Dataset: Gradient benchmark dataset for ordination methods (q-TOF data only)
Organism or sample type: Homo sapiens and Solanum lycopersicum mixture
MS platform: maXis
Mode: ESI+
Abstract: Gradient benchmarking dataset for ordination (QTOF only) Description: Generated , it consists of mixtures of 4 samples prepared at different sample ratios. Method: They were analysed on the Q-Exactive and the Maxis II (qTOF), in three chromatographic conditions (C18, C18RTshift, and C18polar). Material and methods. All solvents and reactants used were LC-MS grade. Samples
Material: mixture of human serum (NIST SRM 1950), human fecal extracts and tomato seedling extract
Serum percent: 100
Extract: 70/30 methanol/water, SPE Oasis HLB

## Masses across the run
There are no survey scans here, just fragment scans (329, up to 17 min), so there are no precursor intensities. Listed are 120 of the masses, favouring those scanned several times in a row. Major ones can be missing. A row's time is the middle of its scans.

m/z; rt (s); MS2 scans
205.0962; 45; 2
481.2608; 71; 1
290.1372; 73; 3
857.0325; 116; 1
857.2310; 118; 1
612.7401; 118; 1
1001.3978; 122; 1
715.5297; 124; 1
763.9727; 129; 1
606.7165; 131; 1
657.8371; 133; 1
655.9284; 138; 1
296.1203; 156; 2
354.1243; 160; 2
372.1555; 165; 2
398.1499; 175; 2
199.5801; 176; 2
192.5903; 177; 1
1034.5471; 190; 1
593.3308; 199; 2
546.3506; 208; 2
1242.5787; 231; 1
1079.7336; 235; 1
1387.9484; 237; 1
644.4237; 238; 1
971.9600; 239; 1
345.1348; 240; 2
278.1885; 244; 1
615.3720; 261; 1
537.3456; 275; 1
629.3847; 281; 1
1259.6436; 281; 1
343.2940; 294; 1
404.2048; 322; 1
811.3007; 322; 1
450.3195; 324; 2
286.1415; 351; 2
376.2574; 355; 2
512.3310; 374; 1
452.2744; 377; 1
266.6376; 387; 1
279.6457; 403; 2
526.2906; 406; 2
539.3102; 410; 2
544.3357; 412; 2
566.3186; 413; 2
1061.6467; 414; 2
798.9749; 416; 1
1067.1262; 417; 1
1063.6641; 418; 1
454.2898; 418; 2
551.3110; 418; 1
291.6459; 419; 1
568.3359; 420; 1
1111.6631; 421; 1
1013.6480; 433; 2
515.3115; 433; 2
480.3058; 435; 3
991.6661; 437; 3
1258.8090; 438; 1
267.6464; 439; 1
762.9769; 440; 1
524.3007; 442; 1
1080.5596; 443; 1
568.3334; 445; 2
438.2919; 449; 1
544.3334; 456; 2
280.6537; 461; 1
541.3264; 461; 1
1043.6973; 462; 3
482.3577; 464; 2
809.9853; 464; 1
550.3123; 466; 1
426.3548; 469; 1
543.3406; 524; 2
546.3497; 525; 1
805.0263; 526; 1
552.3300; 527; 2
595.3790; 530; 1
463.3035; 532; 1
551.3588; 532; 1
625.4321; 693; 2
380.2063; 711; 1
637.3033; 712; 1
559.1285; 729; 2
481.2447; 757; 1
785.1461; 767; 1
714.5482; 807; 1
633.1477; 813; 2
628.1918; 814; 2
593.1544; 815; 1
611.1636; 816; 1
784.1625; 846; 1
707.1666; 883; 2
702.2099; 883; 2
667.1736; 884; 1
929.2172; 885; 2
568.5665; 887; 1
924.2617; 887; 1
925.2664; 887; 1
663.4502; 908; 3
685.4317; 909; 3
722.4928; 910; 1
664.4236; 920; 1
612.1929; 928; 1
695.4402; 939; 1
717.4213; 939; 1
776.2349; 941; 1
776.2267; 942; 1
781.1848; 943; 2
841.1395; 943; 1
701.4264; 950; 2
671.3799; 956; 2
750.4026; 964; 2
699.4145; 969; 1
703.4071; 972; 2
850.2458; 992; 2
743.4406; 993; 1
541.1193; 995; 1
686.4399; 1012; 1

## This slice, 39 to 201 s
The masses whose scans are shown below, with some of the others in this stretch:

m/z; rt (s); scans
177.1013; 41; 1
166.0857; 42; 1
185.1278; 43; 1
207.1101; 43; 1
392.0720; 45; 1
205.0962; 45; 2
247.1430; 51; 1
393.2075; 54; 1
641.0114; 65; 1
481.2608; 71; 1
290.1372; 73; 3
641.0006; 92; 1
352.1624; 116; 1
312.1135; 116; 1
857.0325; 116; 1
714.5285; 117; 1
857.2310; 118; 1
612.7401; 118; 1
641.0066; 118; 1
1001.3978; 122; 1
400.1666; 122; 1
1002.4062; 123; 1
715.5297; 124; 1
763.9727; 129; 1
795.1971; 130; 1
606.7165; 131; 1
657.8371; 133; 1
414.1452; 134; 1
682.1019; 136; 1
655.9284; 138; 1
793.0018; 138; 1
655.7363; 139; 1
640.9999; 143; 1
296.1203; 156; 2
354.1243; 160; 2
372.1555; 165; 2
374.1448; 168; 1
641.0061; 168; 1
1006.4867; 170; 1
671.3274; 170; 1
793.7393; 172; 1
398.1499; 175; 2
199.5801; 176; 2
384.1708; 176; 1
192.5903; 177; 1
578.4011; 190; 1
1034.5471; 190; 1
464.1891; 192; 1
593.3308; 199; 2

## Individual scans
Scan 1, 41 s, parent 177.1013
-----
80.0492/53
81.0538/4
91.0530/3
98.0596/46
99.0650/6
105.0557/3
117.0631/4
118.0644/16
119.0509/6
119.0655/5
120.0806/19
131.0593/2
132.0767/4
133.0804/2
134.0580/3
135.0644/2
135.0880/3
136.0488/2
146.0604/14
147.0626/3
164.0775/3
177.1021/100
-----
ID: Best ion formula, uncertain: C10H13N2O+. This spectrum alone may not be enough to confirm it.
Fragment ions:
m/z 80.0492 C5H6N+
m/z 98.0596 C5H8NO+
m/z 118.0644 C8H8N+
m/z 120.0806 C8H10N+
m/z 131.0593 C8H7N2+
m/z 146.0604 C9H8NO+
m/z 177.1021 C10H13N2O+ precursor
Possible structures for C10H12N2O [M+H]+ (probability):
cotinine, CN1C(=O)CCC1c1cccnc1, p=0.46
something else, p=0.54

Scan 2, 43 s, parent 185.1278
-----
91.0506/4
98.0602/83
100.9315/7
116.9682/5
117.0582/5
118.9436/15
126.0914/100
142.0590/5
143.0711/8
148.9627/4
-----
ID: Likely N-[3-(2-oxopyrrolidin-1-yl)propyl]acetamide, CC(=O)NCCCN1CCCC1=O (C9H16N2O2, [M+H]+).
Fragment ions:
m/z 98.0602 C5H8NO+
m/z 126.0914 C7H12NO+ (piece *CCCN1CCCC1=O)
Possible structures for C9H16N2O2 [M+H]+ (probability):
N-[3-(2-oxopyrrolidin-1-yl)propyl]acetamide, CC(=O)NCCCN1CCCC1=O, p=0.75
something else, p=0.25

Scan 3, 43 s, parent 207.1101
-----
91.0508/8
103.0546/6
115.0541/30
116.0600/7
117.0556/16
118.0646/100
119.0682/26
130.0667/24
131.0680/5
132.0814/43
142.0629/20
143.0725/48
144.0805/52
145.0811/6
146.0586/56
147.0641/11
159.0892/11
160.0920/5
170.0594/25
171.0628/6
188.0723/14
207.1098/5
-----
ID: Appears at about the same time as scan 2, and together they fit one molecule, C9H16N2O2, as [M+H]+ there and [M+Na]+ here. So this ion is probably C9H16N2NaO2+.

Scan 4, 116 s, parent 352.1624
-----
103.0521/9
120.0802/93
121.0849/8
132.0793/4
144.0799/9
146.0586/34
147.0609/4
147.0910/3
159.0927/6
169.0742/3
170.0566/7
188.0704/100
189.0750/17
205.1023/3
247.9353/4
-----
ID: [M+H]+ of C20H21N3O3; probably H-phe-trp-oh, NC(Cc1ccccc1)C(=O)NC(Cc1c[nH]c2ccccc12)C(=O)O or a near isomer. Likely class: Carboxylic acids and derivatives. A better scan would help confirm this.
Fragment ions:
m/z 120.0802 C8H10N+
m/z 144.0799 C10H10N+
m/z 170.0566 C6H8N3O3+
m/z 188.0704 C11H10NO2+

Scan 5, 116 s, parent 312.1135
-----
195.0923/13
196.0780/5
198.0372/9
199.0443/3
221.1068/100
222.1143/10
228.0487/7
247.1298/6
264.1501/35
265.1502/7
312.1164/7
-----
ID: Tentatively 6-piperazin-1-ylbenzo[b][1,4]benzothiazepine 11-oxide, O=S1c2ccccc2N=C(N2CCNCC2)c2ccccc21 (C17H17N3OS, [M+H]+). Likely class: Benzothiazepines.
Fragment ions:
m/z 195.0923 C13H11N2+
m/z 196.0780 C10H14NOS+
m/z 198.0372 C12H8NS+
m/z 221.1068 C15H13N2+
m/z 222.1143 C15H14N2+•
m/z 264.1501 C17H18N3+
m/z 312.1164 C17H18N3OS+ precursor
Possible structures for C17H17N3OS [M+H]+ (probability):
6-piperazin-1-ylbenzo[b][1,4]benzothiazepine 11-oxide, O=S1c2ccccc2N=C(N2CCNCC2)c2ccccc21, p=0.63
something else, p=0.37

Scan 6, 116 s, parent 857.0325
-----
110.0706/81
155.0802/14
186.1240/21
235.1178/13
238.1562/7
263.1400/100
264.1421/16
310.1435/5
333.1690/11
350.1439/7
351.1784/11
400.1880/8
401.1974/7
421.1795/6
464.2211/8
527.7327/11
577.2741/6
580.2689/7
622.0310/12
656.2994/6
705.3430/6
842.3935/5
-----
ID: Small ions: 110.0706 C5H8N3+. Often a marker: 110.0706 (histidine immonium); isomers are possible.

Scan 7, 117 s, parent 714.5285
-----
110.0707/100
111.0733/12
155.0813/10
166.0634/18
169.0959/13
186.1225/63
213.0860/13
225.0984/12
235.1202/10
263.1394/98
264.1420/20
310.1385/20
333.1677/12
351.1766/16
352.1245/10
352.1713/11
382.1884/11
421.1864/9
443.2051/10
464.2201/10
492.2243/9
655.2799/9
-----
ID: Small ions: 155.0813 C7H11N2O2+, 110.0707 C5H8N3+. Often a marker: 110.0707 (histidine immonium); isomers are possible.

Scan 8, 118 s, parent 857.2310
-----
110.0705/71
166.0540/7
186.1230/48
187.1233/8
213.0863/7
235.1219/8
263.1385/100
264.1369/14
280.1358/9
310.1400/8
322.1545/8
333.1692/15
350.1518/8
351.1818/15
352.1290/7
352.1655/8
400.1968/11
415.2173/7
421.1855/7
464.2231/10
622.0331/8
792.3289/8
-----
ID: Small ions: 110.0705 C5H8N3+. Often a marker: 110.0705 (histidine immonium); isomers are possible.

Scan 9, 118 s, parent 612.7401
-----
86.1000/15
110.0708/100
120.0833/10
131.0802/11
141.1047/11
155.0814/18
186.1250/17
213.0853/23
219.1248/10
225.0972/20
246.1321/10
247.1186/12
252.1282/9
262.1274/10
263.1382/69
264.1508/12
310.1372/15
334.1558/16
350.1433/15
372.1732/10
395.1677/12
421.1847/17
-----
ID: Small ions: 155.0814 C7H11N2O2+, 110.0708 C5H8N3+. Often a marker: 110.0708 (histidine immonium); isomers are possible.

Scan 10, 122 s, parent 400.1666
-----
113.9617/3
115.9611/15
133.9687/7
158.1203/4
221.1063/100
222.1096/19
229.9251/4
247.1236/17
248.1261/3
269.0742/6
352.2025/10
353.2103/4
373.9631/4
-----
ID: Likely Quetiapine Sulfoxide, [O-][S+]1c2ccccc2N=C(N2CCN(CCOCCO)CC2)c2ccccc21 (C21H25N3O3S, [M+H]+). Likely class: Benzothiazepines. A better scan would help confirm this.
Fragment ions:
m/z 221.1063 C15H13N2+
m/z 269.0742 C15H13N2OS+
m/z 352.2025 C21H26N3O2+
Possible structures for C21H25N3O3S [M+H]+ (probability):
Quetiapine Sulfoxide, [O-][S+]1c2ccccc2N=C(N2CCN(CCOCCO)CC2)c2ccccc21, p=0.73
[O-][N+]1(CCOCCO)CCN(C2=Nc3ccccc3Sc3ccccc32)CC1, p=0.06
something else, p=0.21

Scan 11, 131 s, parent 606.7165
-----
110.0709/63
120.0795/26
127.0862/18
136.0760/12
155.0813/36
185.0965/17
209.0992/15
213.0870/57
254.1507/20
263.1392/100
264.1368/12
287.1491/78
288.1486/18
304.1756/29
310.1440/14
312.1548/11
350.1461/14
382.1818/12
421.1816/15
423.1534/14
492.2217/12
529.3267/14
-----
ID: Small ions: 155.0813 C7H11N2O2+, 136.0760 C8H10NO+, 127.0862 C6H11N2O+, 110.0709 C5H8N3+. Often a marker: 110.0709 (histidine immonium); isomers are possible.

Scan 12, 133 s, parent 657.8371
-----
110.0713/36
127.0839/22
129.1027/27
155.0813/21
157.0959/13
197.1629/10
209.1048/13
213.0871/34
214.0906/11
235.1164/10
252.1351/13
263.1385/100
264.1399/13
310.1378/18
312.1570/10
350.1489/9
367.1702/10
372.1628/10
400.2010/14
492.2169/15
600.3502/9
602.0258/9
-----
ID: Small ions: 155.0813 C7H11N2O2+, 110.0713 C5H8N3+. Often a marker: 110.0713 (histidine immonium); isomers are possible.

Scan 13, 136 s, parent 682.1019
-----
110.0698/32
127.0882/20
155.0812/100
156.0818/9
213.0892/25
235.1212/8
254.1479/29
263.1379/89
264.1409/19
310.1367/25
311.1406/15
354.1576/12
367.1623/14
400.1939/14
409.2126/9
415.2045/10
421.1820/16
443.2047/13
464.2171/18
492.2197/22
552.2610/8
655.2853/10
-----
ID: Small ions: 155.0812 C7H11N2O2+.

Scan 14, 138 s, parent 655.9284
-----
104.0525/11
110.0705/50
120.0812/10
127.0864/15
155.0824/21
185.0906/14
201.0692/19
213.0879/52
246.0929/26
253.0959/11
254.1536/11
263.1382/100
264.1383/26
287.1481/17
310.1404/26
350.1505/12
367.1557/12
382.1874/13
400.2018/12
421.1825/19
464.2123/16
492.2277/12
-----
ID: Small ions: 127.0864 C6H11N2O+, 120.0812 C8H10N+, 110.0705 C5H8N3+. Often a marker: 110.0705 (histidine immonium); isomers are possible.

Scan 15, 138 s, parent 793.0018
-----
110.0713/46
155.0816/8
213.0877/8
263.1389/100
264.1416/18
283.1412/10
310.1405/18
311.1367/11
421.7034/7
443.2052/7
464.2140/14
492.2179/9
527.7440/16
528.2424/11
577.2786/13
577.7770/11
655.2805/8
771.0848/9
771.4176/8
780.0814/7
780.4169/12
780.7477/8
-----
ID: Small ions: 155.0816 C7H11N2O2+, 110.0713 C5H8N3+. Often a marker: 110.0713 (histidine immonium); isomers are possible.

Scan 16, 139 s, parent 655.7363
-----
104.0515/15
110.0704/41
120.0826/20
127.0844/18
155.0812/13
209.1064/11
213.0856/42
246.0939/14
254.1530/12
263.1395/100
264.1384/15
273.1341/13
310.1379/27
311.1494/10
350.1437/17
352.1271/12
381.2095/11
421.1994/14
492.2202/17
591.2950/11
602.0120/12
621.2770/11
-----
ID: Small ions: 155.0812 C7H11N2O2+, 110.0704 C5H8N3+. Often a marker: 110.0704 (histidine immonium); isomers are possible.

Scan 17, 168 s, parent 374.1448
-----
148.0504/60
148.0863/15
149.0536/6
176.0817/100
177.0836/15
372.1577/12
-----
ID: Formula candidates: C20H19F3N3O+ 0.11. Small ions: 148.0863 C8H10N3+.

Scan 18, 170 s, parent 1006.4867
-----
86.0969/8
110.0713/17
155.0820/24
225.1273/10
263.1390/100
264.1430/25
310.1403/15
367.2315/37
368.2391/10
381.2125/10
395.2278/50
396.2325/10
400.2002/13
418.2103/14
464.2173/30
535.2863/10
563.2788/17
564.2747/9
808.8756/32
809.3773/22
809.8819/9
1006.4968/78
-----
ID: Small ions: 110.0713 C5H8N3+, 86.0969 C5H12N+. Often a marker: 110.0713 (histidine immonium); isomers are possible.

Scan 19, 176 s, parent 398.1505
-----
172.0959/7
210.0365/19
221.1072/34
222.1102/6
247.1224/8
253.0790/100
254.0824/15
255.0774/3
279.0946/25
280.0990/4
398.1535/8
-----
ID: Likely O=C(O)COCCN1CCN(C2=Nc3ccccc3Sc3ccccc32)CC1 (C21H23N3O3S, [M+H]+). Likely class: Benzothiazepines.
Fragment ions:
m/z 172.0959 C8H14NO3+
m/z 210.0365 C13H8NS+ (piece *C1=Nc2ccccc2Sc2ccccc21)
m/z 221.1072 C15H13N2+
m/z 247.1224 C17H15N2+
m/z 253.0790 C15H13N2S+
m/z 279.0946 C17H15N2S+
m/z 398.1535 C21H24N3O3S+ precursor
Possible structures for C21H23N3O3S [M+H]+ (probability):
O=C(O)COCCN1CCN(C2=Nc3ccccc3Sc3ccccc32)CC1, p=0.73
something else, p=0.27

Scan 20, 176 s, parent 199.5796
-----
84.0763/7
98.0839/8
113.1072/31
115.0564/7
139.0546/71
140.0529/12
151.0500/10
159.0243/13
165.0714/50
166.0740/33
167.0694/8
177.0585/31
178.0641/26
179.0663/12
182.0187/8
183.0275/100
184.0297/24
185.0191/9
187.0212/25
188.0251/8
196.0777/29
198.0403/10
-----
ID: No annotation.

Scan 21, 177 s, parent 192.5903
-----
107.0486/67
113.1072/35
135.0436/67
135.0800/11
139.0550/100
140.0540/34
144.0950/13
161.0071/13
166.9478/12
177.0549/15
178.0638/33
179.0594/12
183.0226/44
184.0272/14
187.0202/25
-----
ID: No confident match or formula.

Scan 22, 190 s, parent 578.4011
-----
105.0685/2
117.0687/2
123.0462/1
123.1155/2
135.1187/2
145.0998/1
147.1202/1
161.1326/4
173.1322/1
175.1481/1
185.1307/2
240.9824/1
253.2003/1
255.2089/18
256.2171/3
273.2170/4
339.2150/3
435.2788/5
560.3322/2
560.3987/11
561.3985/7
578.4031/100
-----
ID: Composition C33H56NO7+; not identified further. A better scan would help confirm this.

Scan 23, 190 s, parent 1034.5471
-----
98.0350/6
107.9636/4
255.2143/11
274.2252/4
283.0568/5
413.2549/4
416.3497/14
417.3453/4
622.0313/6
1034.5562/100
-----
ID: Composition C50H84NO21+; not identified further. A better scan would help confirm this.

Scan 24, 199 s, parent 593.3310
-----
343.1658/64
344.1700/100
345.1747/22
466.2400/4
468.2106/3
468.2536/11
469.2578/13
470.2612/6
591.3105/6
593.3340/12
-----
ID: C33H45N4O6+; most likely C33H44N4O6 as [M+H]+. No structure assigned.

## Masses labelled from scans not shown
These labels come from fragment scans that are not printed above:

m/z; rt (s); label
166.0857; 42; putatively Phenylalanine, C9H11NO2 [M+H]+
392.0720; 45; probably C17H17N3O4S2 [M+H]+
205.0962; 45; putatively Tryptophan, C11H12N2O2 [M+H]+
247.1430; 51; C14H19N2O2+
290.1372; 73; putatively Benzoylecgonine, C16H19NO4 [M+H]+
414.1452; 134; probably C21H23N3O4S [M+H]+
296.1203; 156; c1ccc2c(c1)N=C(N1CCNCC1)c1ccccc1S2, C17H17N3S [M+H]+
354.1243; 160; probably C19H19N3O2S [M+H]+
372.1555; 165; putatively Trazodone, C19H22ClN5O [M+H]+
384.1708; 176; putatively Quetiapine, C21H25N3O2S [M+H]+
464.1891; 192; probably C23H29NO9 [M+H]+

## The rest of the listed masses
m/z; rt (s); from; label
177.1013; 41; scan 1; tentatively C10H13N2O+
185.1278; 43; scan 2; likely N-[3-(2-oxopyrrolidin-1-yl)propyl]acetamide, C9H16N2O2 [M+H]+
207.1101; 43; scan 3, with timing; probably [M+Na]+ of the molecule that gives 185.1278 (likely N-[3-(2-oxopyrrolidin-1-yl)propyl]acetamide)
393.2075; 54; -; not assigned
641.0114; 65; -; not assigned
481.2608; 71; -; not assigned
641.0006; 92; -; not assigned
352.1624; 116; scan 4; likely H-phe-trp-oh or an isomer, C20H21N3O3 [M+H]+
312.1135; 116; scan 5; tentatively 6-piperazin-1-ylbenzo[b][1,4]benzothiazepine 11-oxide, C17H17N3OS [M+H]+
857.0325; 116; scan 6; not assigned
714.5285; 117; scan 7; not assigned
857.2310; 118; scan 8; not assigned
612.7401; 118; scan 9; not assigned
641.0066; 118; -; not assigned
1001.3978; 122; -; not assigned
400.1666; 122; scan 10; likely Quetiapine Sulfoxide, C21H25N3O3S [M+H]+
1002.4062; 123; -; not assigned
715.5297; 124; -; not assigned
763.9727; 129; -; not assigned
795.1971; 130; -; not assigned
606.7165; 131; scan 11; not assigned
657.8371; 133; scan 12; not assigned
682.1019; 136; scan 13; not assigned
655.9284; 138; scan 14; not assigned
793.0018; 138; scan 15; not assigned
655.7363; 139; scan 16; not assigned
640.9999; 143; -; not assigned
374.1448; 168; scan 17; not assigned
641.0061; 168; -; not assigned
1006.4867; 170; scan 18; not assigned
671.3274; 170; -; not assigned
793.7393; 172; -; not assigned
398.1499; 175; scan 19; likely O=C(O)COCCN1CCN(C2=Nc3ccccc3Sc3ccccc32)CC1, C21H23N3O3S [M+H]+
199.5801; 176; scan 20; not assigned
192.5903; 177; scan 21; not assigned
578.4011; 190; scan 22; probably C33H56NO7+
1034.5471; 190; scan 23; probably C50H84NO21+
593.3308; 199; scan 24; probably C33H44N4O6 [M+H]+

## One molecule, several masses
- At 43 s, 2 masses probably come from one molecule, likely N-[3-(2-oxopyrrolidin-1-yl)propyl]acetamide (C9H16N2O2): 185.1278 [M+H]+ and 207.1101 [M+Na]+.